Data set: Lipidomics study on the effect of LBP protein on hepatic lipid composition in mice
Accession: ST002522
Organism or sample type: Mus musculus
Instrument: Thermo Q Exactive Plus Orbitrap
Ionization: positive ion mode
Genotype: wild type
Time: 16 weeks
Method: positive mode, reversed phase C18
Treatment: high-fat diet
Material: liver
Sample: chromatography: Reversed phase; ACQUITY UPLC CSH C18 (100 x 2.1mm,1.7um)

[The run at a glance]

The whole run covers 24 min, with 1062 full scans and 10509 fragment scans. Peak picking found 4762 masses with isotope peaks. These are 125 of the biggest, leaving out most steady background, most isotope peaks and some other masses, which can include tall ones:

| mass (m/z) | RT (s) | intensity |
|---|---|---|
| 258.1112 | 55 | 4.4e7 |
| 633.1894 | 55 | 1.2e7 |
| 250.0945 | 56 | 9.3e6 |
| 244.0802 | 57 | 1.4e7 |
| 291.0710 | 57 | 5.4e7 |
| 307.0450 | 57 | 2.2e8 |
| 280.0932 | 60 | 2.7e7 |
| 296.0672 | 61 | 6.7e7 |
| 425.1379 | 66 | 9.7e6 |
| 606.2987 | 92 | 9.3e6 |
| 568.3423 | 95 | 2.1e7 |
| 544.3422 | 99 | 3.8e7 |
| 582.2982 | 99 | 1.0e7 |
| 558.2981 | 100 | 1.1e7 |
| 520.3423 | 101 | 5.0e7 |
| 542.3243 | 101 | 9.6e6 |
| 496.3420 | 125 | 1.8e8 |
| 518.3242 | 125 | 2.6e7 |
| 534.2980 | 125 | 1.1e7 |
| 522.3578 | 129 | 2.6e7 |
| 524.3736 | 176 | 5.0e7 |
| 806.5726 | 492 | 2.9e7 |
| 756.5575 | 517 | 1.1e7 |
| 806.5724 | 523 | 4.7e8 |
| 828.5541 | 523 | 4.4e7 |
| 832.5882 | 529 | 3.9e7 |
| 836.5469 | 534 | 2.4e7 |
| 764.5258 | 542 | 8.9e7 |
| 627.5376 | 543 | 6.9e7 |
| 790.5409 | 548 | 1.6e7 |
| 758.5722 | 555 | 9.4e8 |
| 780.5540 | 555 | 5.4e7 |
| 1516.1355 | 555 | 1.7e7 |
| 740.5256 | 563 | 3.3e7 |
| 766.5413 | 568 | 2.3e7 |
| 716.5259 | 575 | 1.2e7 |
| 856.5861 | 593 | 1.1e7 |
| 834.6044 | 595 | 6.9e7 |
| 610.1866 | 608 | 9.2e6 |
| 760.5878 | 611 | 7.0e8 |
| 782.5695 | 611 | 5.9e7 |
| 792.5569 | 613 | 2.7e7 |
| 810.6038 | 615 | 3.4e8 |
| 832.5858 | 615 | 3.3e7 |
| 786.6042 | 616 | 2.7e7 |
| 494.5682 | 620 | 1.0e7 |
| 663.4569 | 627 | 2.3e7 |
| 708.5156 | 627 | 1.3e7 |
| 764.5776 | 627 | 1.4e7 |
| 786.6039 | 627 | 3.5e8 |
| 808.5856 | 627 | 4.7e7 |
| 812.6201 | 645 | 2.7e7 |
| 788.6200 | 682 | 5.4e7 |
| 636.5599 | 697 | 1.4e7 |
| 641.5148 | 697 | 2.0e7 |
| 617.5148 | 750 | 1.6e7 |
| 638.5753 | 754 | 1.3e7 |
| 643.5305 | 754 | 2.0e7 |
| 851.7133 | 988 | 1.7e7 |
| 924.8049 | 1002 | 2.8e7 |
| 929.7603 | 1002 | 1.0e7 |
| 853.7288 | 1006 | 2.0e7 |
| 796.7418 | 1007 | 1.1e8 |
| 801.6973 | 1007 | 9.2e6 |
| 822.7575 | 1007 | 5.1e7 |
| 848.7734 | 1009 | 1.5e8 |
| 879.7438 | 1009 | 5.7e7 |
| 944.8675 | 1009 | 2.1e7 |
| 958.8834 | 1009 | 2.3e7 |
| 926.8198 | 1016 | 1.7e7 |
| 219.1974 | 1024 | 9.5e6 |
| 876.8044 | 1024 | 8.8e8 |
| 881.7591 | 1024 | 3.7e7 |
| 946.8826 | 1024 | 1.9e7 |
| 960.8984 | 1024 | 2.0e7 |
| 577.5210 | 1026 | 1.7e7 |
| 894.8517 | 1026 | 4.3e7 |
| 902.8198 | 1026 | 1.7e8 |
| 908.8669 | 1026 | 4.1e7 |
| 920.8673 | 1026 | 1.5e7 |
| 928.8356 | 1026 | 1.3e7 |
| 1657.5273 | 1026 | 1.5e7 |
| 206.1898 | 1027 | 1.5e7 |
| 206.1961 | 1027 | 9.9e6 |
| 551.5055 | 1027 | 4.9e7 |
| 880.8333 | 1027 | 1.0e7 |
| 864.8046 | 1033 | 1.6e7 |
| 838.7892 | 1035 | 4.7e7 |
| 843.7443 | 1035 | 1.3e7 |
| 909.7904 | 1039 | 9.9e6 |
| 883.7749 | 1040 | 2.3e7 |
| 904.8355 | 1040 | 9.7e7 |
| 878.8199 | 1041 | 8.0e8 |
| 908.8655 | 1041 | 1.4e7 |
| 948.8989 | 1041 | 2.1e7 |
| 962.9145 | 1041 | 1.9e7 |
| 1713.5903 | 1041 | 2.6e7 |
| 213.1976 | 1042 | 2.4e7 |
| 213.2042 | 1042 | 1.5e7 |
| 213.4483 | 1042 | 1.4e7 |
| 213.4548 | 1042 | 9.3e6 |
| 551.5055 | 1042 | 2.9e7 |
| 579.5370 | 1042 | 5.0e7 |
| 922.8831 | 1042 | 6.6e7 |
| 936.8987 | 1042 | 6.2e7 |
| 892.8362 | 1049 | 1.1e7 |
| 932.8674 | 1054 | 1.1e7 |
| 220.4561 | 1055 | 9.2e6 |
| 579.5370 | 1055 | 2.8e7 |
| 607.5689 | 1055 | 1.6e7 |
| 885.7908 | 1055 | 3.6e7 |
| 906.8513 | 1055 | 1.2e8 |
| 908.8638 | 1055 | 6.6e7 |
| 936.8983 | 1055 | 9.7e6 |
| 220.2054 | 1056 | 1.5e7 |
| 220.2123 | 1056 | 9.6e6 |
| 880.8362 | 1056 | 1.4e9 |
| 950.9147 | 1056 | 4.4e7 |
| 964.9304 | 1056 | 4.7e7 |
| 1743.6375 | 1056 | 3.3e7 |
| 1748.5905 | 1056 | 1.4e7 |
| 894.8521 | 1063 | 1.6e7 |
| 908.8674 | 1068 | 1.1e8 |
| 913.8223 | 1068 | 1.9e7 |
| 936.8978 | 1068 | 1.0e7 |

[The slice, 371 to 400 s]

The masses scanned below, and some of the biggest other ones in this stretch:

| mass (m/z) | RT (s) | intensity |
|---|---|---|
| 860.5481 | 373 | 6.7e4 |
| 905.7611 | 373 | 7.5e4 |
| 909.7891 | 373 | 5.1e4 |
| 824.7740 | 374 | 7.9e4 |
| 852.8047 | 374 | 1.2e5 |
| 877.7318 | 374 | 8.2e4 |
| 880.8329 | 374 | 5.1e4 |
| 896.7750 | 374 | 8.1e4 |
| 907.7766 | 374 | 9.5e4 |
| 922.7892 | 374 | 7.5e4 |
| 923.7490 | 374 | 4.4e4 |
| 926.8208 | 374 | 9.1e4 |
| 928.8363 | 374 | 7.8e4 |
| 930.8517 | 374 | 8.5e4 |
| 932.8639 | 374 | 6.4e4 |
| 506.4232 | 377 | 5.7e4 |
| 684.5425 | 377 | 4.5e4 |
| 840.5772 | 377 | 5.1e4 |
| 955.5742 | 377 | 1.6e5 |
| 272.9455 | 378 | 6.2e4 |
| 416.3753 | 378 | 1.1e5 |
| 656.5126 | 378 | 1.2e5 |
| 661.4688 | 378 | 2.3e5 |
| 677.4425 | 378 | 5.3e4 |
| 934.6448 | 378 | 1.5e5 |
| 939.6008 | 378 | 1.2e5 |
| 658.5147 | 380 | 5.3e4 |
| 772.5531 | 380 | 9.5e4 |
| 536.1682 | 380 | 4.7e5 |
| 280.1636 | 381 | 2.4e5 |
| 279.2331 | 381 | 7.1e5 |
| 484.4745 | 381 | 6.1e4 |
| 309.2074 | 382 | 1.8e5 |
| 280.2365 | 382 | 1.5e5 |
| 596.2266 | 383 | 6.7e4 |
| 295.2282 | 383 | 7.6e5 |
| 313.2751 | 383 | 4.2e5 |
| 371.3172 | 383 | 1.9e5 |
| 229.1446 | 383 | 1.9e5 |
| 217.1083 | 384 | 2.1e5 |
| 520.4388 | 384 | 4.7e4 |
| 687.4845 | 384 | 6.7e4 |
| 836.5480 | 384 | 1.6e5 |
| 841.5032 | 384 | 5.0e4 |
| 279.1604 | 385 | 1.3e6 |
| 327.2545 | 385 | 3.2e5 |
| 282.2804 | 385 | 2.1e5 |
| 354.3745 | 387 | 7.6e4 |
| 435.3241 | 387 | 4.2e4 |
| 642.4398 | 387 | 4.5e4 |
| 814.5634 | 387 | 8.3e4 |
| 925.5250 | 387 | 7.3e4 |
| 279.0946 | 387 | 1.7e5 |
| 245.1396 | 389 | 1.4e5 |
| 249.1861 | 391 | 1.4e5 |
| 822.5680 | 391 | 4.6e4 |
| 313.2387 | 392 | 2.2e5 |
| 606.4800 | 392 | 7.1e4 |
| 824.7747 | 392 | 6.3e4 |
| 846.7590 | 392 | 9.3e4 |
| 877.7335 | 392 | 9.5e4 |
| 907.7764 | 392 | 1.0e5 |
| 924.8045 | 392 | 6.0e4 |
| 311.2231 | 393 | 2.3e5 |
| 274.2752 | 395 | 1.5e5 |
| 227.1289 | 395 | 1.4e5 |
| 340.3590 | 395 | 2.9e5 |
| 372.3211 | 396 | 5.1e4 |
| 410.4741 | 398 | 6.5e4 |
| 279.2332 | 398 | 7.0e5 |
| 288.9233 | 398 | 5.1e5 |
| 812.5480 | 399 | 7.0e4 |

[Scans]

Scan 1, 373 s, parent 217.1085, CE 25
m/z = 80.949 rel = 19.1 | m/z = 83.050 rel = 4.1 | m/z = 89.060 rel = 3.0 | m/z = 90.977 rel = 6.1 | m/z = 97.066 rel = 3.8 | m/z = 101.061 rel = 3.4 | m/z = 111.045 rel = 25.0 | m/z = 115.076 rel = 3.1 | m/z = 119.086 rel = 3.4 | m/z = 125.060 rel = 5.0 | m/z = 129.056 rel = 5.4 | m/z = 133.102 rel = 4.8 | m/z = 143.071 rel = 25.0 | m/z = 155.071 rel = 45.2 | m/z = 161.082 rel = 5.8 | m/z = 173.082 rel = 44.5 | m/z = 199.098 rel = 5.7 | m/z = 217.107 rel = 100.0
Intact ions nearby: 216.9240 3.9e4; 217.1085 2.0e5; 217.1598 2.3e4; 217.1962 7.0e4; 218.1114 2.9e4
Mass differences fit H2O to 199.098. Small ions: 143.071 C7H11O3+, 129.056 C6H9O3+, 111.045 C6H7O2+, 101.061 C5H9O2+, 97.066 C6H9O+, 89.060 C4H9O2+, 83.050 C5H7O+. Formula: undetermined. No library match.

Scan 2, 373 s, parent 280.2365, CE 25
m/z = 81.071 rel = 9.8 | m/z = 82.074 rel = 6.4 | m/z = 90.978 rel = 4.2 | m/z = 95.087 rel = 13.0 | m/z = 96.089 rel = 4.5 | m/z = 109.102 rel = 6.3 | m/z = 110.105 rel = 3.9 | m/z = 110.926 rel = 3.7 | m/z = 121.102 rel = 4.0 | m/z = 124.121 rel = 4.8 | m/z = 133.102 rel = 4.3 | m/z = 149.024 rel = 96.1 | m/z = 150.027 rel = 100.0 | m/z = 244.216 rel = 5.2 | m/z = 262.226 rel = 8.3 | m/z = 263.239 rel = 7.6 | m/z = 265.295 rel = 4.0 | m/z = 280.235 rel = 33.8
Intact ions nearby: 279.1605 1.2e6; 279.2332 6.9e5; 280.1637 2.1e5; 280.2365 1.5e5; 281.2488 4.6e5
Ion formula C18H31O2+; adduct and structure open. The selected precursor is its M+1 isotope peak. The spectrum may be mixed.

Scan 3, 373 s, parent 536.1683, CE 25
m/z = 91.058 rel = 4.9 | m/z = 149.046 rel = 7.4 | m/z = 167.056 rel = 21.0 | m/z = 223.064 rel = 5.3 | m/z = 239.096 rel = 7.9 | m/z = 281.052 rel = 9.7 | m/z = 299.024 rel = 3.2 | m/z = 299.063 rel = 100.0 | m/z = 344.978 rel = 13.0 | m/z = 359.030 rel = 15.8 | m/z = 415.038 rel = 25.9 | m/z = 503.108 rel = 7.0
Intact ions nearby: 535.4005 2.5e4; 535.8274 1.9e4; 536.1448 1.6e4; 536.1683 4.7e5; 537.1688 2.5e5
Reads as siloxane background ion. Estimated probability 0.95.

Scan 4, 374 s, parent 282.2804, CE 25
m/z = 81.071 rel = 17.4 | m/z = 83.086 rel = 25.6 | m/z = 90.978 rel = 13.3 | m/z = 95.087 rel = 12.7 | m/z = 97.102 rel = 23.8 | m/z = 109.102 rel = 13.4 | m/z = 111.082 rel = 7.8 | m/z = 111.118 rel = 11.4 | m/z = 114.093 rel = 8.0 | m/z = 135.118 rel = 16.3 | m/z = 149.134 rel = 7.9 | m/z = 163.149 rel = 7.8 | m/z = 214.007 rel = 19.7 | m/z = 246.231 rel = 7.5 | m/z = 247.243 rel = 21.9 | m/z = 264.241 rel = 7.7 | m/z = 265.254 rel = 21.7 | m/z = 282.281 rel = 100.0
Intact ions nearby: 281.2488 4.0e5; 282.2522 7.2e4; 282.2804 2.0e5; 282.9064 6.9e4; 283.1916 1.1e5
Ion formula C18H36NO+; adduct and structure open. Estimated probability 1.00. Likely class: Fatty Acyls.
Fragment ions: 282.281 C18H36NO+ (precursor); 265.254 C18H33O+; 247.243 C18H31+; 149.134 C11H17+; 135.118 C10H15+; 114.093 C6H12NO+; 111.118 C8H15+; 111.082 C7H11O+; 109.102 C8H13+; 97.102 C7H13+; 95.087 C7H11+; 83.086 C6H11+; 81.071 C6H9+

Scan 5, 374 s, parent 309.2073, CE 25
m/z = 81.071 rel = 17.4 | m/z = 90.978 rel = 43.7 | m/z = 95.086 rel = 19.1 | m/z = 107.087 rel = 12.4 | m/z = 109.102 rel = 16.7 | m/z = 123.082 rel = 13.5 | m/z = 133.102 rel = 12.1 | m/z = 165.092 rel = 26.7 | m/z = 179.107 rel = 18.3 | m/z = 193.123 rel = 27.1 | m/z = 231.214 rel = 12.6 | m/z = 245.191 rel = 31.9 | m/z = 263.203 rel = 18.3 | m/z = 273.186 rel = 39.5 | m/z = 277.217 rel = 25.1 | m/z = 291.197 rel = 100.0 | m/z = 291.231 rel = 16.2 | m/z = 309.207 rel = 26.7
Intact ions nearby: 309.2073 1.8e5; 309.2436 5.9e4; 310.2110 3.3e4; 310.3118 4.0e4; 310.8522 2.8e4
Ion formula C18H29O4+; adduct and structure open.

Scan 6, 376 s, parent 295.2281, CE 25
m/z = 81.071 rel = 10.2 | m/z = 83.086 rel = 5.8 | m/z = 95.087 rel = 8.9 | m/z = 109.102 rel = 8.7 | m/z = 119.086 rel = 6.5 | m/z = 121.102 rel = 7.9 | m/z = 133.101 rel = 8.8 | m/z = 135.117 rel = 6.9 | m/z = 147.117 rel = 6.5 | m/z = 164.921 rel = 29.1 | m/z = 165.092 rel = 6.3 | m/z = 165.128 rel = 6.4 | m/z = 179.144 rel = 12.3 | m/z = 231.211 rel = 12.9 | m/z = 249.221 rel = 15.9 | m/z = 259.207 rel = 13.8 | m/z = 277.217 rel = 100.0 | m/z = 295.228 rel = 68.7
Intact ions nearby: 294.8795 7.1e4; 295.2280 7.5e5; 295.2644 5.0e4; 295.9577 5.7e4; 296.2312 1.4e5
Likely formula C18H30O3 ([M+H]+, ion C18H31O3+).

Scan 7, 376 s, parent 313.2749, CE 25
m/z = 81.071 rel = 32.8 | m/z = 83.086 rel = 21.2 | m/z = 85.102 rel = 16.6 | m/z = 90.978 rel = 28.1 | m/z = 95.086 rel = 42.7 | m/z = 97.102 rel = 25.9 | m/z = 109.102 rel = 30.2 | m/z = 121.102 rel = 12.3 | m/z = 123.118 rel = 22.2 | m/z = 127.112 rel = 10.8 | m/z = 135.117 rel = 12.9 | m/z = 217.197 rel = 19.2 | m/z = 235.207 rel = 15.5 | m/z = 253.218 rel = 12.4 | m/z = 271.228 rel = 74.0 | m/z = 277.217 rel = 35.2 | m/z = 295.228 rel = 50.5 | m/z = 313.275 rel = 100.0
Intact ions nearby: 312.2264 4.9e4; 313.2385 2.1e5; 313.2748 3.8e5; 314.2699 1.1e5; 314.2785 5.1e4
Ion formula C19H37O3+; adduct and structure open. May be an in-source fragment. Estimated probability 0.99.
Fragment ions: 313.275 C19H37O3+ (precursor); 253.218 C16H29O2+; 235.207 C16H27O+; 217.197 C16H25+; 135.117 C10H15+; 127.112 C8H15O+; 123.118 C9H15+; 121.102 C9H13+; 109.102 C8H13+; 97.102 C7H13+; 95.086 C7H11+; 85.102 C6H13+; 83.086 C6H11+; 81.071 C6H9+

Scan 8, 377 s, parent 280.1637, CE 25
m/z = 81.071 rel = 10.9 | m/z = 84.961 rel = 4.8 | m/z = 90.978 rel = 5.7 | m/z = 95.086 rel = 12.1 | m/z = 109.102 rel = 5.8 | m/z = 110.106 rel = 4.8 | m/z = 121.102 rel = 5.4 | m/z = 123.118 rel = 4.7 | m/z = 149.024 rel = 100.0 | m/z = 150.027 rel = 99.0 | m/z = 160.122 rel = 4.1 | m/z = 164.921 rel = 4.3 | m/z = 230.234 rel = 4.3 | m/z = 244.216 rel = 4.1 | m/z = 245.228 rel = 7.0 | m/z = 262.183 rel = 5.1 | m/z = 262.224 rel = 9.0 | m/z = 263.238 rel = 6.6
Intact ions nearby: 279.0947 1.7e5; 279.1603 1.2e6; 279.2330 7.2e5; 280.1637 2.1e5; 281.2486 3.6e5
Likely formula C16H22O4 ([M+H]+, ion C16H23O4+). The selected precursor is its M+1 isotope peak. Estimated probability 0.93. The spectrum may be mixed.

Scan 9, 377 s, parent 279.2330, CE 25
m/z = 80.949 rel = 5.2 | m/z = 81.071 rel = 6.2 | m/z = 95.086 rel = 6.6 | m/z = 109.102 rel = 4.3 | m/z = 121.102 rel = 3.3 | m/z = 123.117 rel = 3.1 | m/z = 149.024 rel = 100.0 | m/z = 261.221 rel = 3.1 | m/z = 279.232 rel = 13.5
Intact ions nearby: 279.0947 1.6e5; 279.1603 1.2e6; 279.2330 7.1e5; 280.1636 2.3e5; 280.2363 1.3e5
Ion formula C18H31O2+; adduct and structure open. Some main peaks are unassigned, so the spectrum may be mixed. The spectrum may be mixed.

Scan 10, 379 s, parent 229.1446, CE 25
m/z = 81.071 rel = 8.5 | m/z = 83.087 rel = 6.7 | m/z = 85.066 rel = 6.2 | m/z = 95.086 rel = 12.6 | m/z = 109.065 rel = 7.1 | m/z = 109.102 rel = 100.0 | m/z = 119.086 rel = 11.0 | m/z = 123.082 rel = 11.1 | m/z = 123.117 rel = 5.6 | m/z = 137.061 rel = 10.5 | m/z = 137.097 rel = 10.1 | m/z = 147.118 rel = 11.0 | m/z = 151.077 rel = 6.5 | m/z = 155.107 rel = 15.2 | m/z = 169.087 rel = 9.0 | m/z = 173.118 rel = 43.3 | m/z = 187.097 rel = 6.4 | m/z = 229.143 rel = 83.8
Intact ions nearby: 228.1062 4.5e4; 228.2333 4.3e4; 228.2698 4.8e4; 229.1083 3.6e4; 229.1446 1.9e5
Tentative formulas, best first: C12H21O4+ 0.84. Top candidate: [M+H]+ of C12H20O4. If C12H21O4+: fragments: 173.118 C9H17O3+, 169.087 C9H13O3+, 155.107 C9H15O2+, 151.077 C9H11O2+, 147.118 C11H15+, 137.097 C9H13O+, 123.117 C9H15+, 123.082 C8H11O+, 119.086 C9H11+, 109.102 C8H13+, 109.065 C7H9O+, 95.086 C7H11+, 85.066 C5H9O+, 83.087 C6H11+, 81.071 C6H9+. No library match.

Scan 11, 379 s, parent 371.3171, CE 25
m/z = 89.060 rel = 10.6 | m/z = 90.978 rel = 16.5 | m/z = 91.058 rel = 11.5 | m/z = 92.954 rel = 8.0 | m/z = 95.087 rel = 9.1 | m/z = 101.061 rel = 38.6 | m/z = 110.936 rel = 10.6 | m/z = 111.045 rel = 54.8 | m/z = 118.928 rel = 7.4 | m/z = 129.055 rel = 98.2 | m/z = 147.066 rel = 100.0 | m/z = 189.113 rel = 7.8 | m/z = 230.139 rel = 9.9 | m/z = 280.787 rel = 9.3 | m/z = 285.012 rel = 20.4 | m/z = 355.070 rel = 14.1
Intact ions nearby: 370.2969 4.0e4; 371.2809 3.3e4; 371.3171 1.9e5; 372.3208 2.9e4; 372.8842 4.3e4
Likely Di(2-ethylhexyl) adipate, CCCCC(CC)COC(=O)CCCCC(=O)OCC(CC)CCCC (C22H42O4, [M+H]+). Estimated probability 0.73. Likely class: Fatty Acyls.
Fragment ions: 189.113 C9H17O4+; 147.066 C6H11O4+; 129.055 C6H9O3+; 111.045 C6H7O2+; 101.061 C5H9O2+; 95.087 C7H11+
Candidates for C22H42O4 [M+H]+, with the chance of each: Di(2-ethylhexyl) adipate, CCCCC(CC)COC(=O)CCCCC(=O)OCC(CC)CCCC (0.73); Dioctyl adipate, CCCCCCCCOC(=O)CCCCC(=O)OCCCCCCCC (0.07); not listed (0.20)

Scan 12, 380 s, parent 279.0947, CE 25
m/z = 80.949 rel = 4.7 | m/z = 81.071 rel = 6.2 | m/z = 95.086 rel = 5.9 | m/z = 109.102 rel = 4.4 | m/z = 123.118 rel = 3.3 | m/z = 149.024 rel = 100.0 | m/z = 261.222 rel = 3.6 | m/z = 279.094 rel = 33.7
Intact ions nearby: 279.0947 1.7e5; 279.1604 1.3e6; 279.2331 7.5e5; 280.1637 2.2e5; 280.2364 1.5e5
Best ion formula, uncertain: C18H16OP+. This scan alone may not settle the call. Some main peaks are unassigned, so the spectrum may be mixed. The spectrum may be mixed.

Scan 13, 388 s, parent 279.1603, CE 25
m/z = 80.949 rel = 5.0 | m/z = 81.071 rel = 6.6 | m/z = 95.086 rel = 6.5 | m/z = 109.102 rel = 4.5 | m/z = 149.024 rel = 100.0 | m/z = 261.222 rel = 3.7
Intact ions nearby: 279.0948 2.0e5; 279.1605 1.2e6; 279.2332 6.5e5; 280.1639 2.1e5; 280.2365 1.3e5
Likely formula C16H22O4 ([M+H]+, ion C16H23O4+). Estimated probability 0.94. Likely class: Benzene and substituted derivatives.
Fragment ions: 149.024 C8H5O3+; 109.102 C8H13+; 95.086 C7H11+; 81.071 C6H9+

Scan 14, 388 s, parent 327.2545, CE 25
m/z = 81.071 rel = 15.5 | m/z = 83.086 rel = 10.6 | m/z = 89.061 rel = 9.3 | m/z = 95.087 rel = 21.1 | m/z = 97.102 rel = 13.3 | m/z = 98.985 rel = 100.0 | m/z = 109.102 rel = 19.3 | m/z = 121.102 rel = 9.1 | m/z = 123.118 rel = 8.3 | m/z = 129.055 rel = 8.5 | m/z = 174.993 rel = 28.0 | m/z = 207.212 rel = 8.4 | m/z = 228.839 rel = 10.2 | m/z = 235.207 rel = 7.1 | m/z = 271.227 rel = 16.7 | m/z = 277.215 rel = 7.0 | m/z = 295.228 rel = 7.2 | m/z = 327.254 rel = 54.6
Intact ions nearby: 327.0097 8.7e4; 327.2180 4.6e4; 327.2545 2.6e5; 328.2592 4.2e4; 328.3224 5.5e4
Ion formula C19H35O4+; adduct and structure open. This scan alone may not settle the call. The spectrum may be mixed.

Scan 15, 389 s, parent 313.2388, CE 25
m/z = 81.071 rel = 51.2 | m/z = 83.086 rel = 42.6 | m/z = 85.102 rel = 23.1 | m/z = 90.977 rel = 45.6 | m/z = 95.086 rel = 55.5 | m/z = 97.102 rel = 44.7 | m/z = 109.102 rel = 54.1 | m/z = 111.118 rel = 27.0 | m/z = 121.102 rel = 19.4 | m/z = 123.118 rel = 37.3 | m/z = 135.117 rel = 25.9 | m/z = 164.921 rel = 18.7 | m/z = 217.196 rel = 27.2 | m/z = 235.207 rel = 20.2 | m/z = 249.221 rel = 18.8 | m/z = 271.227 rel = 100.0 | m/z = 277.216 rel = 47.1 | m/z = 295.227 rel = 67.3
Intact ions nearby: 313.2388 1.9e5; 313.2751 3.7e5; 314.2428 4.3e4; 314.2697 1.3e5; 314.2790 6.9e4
Ion formula C18H33O4+; adduct and structure open. Estimated probability 0.97. The spectrum may be mixed.
Fragment ions: 217.196 C16H25+; 135.117 C10H15+; 123.118 C9H15+; 121.102 C9H13+; 111.118 C8H15+; 109.102 C8H13+; 97.102 C7H13+; 95.086 C7H11+; 85.102 C6H13+; 83.086 C6H11+; 81.071 C6H9+

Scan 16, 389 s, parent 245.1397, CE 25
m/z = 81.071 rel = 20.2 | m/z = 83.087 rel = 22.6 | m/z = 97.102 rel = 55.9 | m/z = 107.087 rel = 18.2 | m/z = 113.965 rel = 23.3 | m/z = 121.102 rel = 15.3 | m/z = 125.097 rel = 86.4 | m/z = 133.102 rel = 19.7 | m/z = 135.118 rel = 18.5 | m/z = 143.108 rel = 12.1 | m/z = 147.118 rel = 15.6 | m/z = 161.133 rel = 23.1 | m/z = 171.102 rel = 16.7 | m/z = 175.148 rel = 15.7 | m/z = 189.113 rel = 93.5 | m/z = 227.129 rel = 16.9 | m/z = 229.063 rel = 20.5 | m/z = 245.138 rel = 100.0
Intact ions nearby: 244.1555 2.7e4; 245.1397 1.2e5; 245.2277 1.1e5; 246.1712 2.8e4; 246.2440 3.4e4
Small ions: 143.108 C8H15O2+, 135.118 C10H15+, 125.097 C8H13O+, 121.102 C9H13+, 107.087 C8H11+, 97.102 C7H13+, 83.087 C6H11+, 81.071 C6H9+. Formula: undetermined. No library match. The spectrum may be mixed.

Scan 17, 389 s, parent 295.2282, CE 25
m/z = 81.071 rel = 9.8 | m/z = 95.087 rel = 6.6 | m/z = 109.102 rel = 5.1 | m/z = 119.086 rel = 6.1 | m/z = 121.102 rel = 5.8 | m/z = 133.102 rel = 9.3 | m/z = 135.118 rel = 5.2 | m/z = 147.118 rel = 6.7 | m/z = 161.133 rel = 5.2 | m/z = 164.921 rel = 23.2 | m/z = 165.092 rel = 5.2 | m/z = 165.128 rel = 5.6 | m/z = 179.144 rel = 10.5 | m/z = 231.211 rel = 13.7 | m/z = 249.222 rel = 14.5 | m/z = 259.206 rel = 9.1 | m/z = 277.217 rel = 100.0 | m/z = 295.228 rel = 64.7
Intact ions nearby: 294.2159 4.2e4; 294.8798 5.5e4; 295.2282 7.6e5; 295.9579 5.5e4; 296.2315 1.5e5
Ion formula C18H31O3+; adduct and structure open.

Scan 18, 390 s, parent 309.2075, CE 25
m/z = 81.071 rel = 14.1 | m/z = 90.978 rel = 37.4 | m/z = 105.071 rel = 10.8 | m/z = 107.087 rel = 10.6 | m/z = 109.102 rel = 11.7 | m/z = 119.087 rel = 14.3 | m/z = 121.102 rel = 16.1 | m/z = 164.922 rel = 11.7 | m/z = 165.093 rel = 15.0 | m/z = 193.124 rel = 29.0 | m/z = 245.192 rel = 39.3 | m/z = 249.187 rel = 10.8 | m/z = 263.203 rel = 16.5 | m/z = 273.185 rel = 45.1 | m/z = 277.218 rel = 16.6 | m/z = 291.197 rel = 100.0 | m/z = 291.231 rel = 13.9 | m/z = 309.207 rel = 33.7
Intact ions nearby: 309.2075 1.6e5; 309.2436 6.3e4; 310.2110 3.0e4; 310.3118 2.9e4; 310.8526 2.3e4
Ion formula C18H29O4+; adduct and structure open.

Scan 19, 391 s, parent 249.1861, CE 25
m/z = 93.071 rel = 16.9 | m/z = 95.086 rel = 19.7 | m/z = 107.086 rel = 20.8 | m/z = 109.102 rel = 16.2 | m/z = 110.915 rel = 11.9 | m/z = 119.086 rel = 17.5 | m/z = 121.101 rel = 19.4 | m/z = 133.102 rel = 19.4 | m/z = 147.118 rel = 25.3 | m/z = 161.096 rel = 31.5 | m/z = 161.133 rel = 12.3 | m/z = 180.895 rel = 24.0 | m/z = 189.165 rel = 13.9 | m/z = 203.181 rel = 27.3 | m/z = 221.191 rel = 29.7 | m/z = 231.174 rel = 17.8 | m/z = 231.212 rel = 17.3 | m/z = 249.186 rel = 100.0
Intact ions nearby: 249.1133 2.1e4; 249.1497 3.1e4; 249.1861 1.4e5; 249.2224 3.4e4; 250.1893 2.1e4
Ion formula C16H25O2+; adduct and structure open. Estimated probability 1.00.
Fragment ions: 249.186 C16H25O2+ (precursor); 203.181 C15H23+; 189.165 C14H21+; 161.133 C12H17+; 147.118 C11H15+; 133.102 C10H13+; 121.101 C9H13+; 119.086 C9H11+; 109.102 C8H13+; 107.086 C8H11+; 95.086 C7H11+; 93.071 C7H9+

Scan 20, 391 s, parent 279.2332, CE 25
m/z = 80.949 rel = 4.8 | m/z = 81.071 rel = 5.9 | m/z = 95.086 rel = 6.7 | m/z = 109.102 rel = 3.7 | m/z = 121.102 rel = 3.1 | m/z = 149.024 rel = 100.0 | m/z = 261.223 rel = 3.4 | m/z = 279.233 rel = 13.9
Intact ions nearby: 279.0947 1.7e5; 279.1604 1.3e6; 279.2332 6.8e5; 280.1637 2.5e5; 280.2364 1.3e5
Ion formula C18H31O2+; adduct and structure open. Some main peaks are unassigned, so the spectrum may be mixed. The spectrum may be mixed.

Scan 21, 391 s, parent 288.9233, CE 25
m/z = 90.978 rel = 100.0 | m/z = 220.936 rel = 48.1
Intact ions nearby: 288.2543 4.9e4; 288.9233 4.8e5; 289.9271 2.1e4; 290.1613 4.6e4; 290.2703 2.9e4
Reads as inorganic or metal-containing ion. Estimated probability 0.80.

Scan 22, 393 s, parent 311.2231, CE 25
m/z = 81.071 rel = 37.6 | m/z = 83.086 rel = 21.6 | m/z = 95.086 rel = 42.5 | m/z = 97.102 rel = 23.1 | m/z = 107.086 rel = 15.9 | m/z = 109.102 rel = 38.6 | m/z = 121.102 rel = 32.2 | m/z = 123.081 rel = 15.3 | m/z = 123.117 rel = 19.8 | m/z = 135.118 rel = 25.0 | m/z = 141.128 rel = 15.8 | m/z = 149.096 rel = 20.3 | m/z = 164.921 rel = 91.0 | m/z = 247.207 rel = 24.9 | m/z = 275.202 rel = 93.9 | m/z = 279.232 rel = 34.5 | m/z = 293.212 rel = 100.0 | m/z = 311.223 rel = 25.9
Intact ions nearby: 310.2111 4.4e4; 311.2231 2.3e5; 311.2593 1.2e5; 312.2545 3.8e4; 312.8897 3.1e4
Ion formula C18H31O4+; adduct and structure open. Estimated probability 1.00.
Fragment ions: 311.223 C18H31O4+ (precursor); 247.207 C17H27O+; 149.096 C10H13O+; 141.128 C9H17O+; 135.118 C10H15+; 123.117 C9H15+; 123.081 C8H11O+; 121.102 C9H13+; 109.102 C8H13+; 107.086 C8H11+; 97.102 C7H13+; 95.086 C7H11+; 83.086 C6H11+; 81.071 C6H9+

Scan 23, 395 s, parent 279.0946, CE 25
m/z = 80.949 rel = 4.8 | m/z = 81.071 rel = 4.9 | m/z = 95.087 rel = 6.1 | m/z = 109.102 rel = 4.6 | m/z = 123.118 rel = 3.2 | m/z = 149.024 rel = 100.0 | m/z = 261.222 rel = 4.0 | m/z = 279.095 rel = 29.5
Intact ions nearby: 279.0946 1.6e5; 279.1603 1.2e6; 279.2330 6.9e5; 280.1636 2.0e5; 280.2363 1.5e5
Best ion formula, uncertain: C18H16OP+. This scan alone may not settle the call. Some main peaks are unassigned, so the spectrum may be mixed. The spectrum may be mixed.

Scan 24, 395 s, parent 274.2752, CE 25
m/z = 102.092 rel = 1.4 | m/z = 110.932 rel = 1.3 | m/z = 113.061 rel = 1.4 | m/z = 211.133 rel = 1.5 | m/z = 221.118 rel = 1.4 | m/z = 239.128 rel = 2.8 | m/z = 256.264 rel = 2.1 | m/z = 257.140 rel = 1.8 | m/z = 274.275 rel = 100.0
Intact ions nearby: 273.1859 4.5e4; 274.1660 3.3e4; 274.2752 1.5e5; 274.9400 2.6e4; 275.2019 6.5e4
Best ion formula, uncertain: C16H36NO2+.

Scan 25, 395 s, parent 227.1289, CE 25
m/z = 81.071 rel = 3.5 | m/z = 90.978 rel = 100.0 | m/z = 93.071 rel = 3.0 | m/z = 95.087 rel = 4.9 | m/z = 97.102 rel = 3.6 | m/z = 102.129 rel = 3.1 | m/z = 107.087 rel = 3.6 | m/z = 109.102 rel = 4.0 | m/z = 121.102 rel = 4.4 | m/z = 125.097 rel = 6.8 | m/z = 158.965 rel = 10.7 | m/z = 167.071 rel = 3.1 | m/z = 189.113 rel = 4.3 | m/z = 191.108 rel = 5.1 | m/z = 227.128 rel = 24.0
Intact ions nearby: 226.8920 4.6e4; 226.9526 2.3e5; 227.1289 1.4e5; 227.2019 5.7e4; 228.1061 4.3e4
Best ion formula, uncertain: C12H19O4+. Some main peaks are unassigned, so the spectrum may be mixed. The spectrum may be mixed.

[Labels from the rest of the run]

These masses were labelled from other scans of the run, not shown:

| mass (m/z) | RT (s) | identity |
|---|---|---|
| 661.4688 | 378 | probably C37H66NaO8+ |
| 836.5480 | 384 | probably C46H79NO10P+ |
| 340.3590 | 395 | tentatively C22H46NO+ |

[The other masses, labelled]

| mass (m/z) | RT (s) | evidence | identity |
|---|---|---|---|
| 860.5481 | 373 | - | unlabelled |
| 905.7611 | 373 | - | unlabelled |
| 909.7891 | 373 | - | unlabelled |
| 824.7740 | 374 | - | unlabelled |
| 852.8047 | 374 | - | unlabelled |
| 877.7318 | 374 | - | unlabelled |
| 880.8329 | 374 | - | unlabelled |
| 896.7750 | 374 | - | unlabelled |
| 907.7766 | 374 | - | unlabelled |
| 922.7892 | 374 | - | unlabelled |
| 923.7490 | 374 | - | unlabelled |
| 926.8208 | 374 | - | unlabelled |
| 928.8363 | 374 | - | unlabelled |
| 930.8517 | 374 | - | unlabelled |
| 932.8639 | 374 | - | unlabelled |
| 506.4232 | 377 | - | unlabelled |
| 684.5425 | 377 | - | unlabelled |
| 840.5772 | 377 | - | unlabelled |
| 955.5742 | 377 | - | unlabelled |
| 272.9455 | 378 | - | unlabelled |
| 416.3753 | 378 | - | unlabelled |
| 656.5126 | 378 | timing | probably [M+NH4]+ of the molecule that gives 661.4688 (C37H66O8) |
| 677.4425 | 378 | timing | probably [M+K]+ of the molecule that gives 661.4688 (C37H66O8) |
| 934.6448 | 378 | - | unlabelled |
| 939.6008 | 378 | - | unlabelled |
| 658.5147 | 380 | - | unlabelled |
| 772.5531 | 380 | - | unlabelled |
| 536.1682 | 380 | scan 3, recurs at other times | probably a siloxane background ion (perhaps background, or a peak's tail) |
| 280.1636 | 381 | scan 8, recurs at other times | perhaps an isotope peak of C16H23O4+ (perhaps background, or a peak's tail) |
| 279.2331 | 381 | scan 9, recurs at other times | probably C18H31O2+ (the spectrum may be mixed) (perhaps background, or a peak's tail) |
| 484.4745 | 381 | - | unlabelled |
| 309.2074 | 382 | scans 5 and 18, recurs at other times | probably C18H29O4+ (perhaps background, or a peak's tail) |
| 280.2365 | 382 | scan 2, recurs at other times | perhaps an isotope peak of C18H31O2+ (perhaps background, or a peak's tail) |
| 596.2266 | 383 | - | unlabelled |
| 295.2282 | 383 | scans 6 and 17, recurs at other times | probably C18H30O3 [M+H]+ (perhaps background, or a peak's tail) |
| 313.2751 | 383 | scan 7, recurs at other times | C19H37O3+ (perhaps background, or a peak's tail) |
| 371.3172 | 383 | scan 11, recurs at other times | likely Di(2-ethylhexyl) adipate, C22H42O4 [M+H]+, usually a lab contaminant (perhaps background, or a peak's tail) |
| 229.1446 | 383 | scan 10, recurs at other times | unlabelled (perhaps background, or a peak's tail) |
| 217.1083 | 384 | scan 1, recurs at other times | unlabelled (perhaps background, or a peak's tail) |
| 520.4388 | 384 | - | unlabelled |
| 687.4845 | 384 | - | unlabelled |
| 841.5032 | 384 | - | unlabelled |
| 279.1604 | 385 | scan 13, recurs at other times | probably C16H22O4 [M+H]+ (perhaps background, or a peak's tail) |
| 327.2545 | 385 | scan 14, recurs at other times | probably C19H35O4+ (the spectrum may be mixed) (perhaps background, or a peak's tail) |
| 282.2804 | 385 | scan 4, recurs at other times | C18H36NO+ (perhaps background, or a peak's tail) |
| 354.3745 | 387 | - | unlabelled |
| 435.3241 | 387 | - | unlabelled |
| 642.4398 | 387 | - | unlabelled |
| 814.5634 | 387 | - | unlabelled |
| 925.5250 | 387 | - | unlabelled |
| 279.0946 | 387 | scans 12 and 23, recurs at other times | tentatively C18H16OP+ (the spectrum may be mixed) (perhaps background, or a peak's tail) |
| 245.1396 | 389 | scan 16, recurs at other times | unlabelled (perhaps background, or a peak's tail) |
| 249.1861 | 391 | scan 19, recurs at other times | C16H25O2+ (perhaps background, or a peak's tail) |
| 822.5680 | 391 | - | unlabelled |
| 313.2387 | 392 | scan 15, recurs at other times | C18H33O4+ (the spectrum may be mixed) (perhaps background, or a peak's tail) |
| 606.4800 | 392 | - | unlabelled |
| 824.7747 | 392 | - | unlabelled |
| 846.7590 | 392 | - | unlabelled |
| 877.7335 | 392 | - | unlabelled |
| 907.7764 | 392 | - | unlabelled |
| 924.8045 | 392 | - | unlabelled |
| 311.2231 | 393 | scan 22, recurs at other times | C18H31O4+ (perhaps background, or a peak's tail) |
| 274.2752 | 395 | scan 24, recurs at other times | tentatively C16H36NO2+ (perhaps background, or a peak's tail) |
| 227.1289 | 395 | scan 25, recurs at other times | tentatively C12H19O4+ (the spectrum may be mixed) (perhaps background, or a peak's tail) |
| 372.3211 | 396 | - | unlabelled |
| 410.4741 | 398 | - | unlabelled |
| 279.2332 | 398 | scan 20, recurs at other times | probably C18H31O2+ (the spectrum may be mixed) (perhaps background, or a peak's tail) |
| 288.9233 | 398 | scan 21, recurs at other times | probably an inorganic or metal-containing ion (perhaps background, or a peak's tail) |
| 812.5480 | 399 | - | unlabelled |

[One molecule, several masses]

- At 378 s, 3 masses probably come from one molecule, C37H66O8: 661.4688 [M+Na]+, 656.5126 [M+NH4]+ and 677.4425 [M+K]+.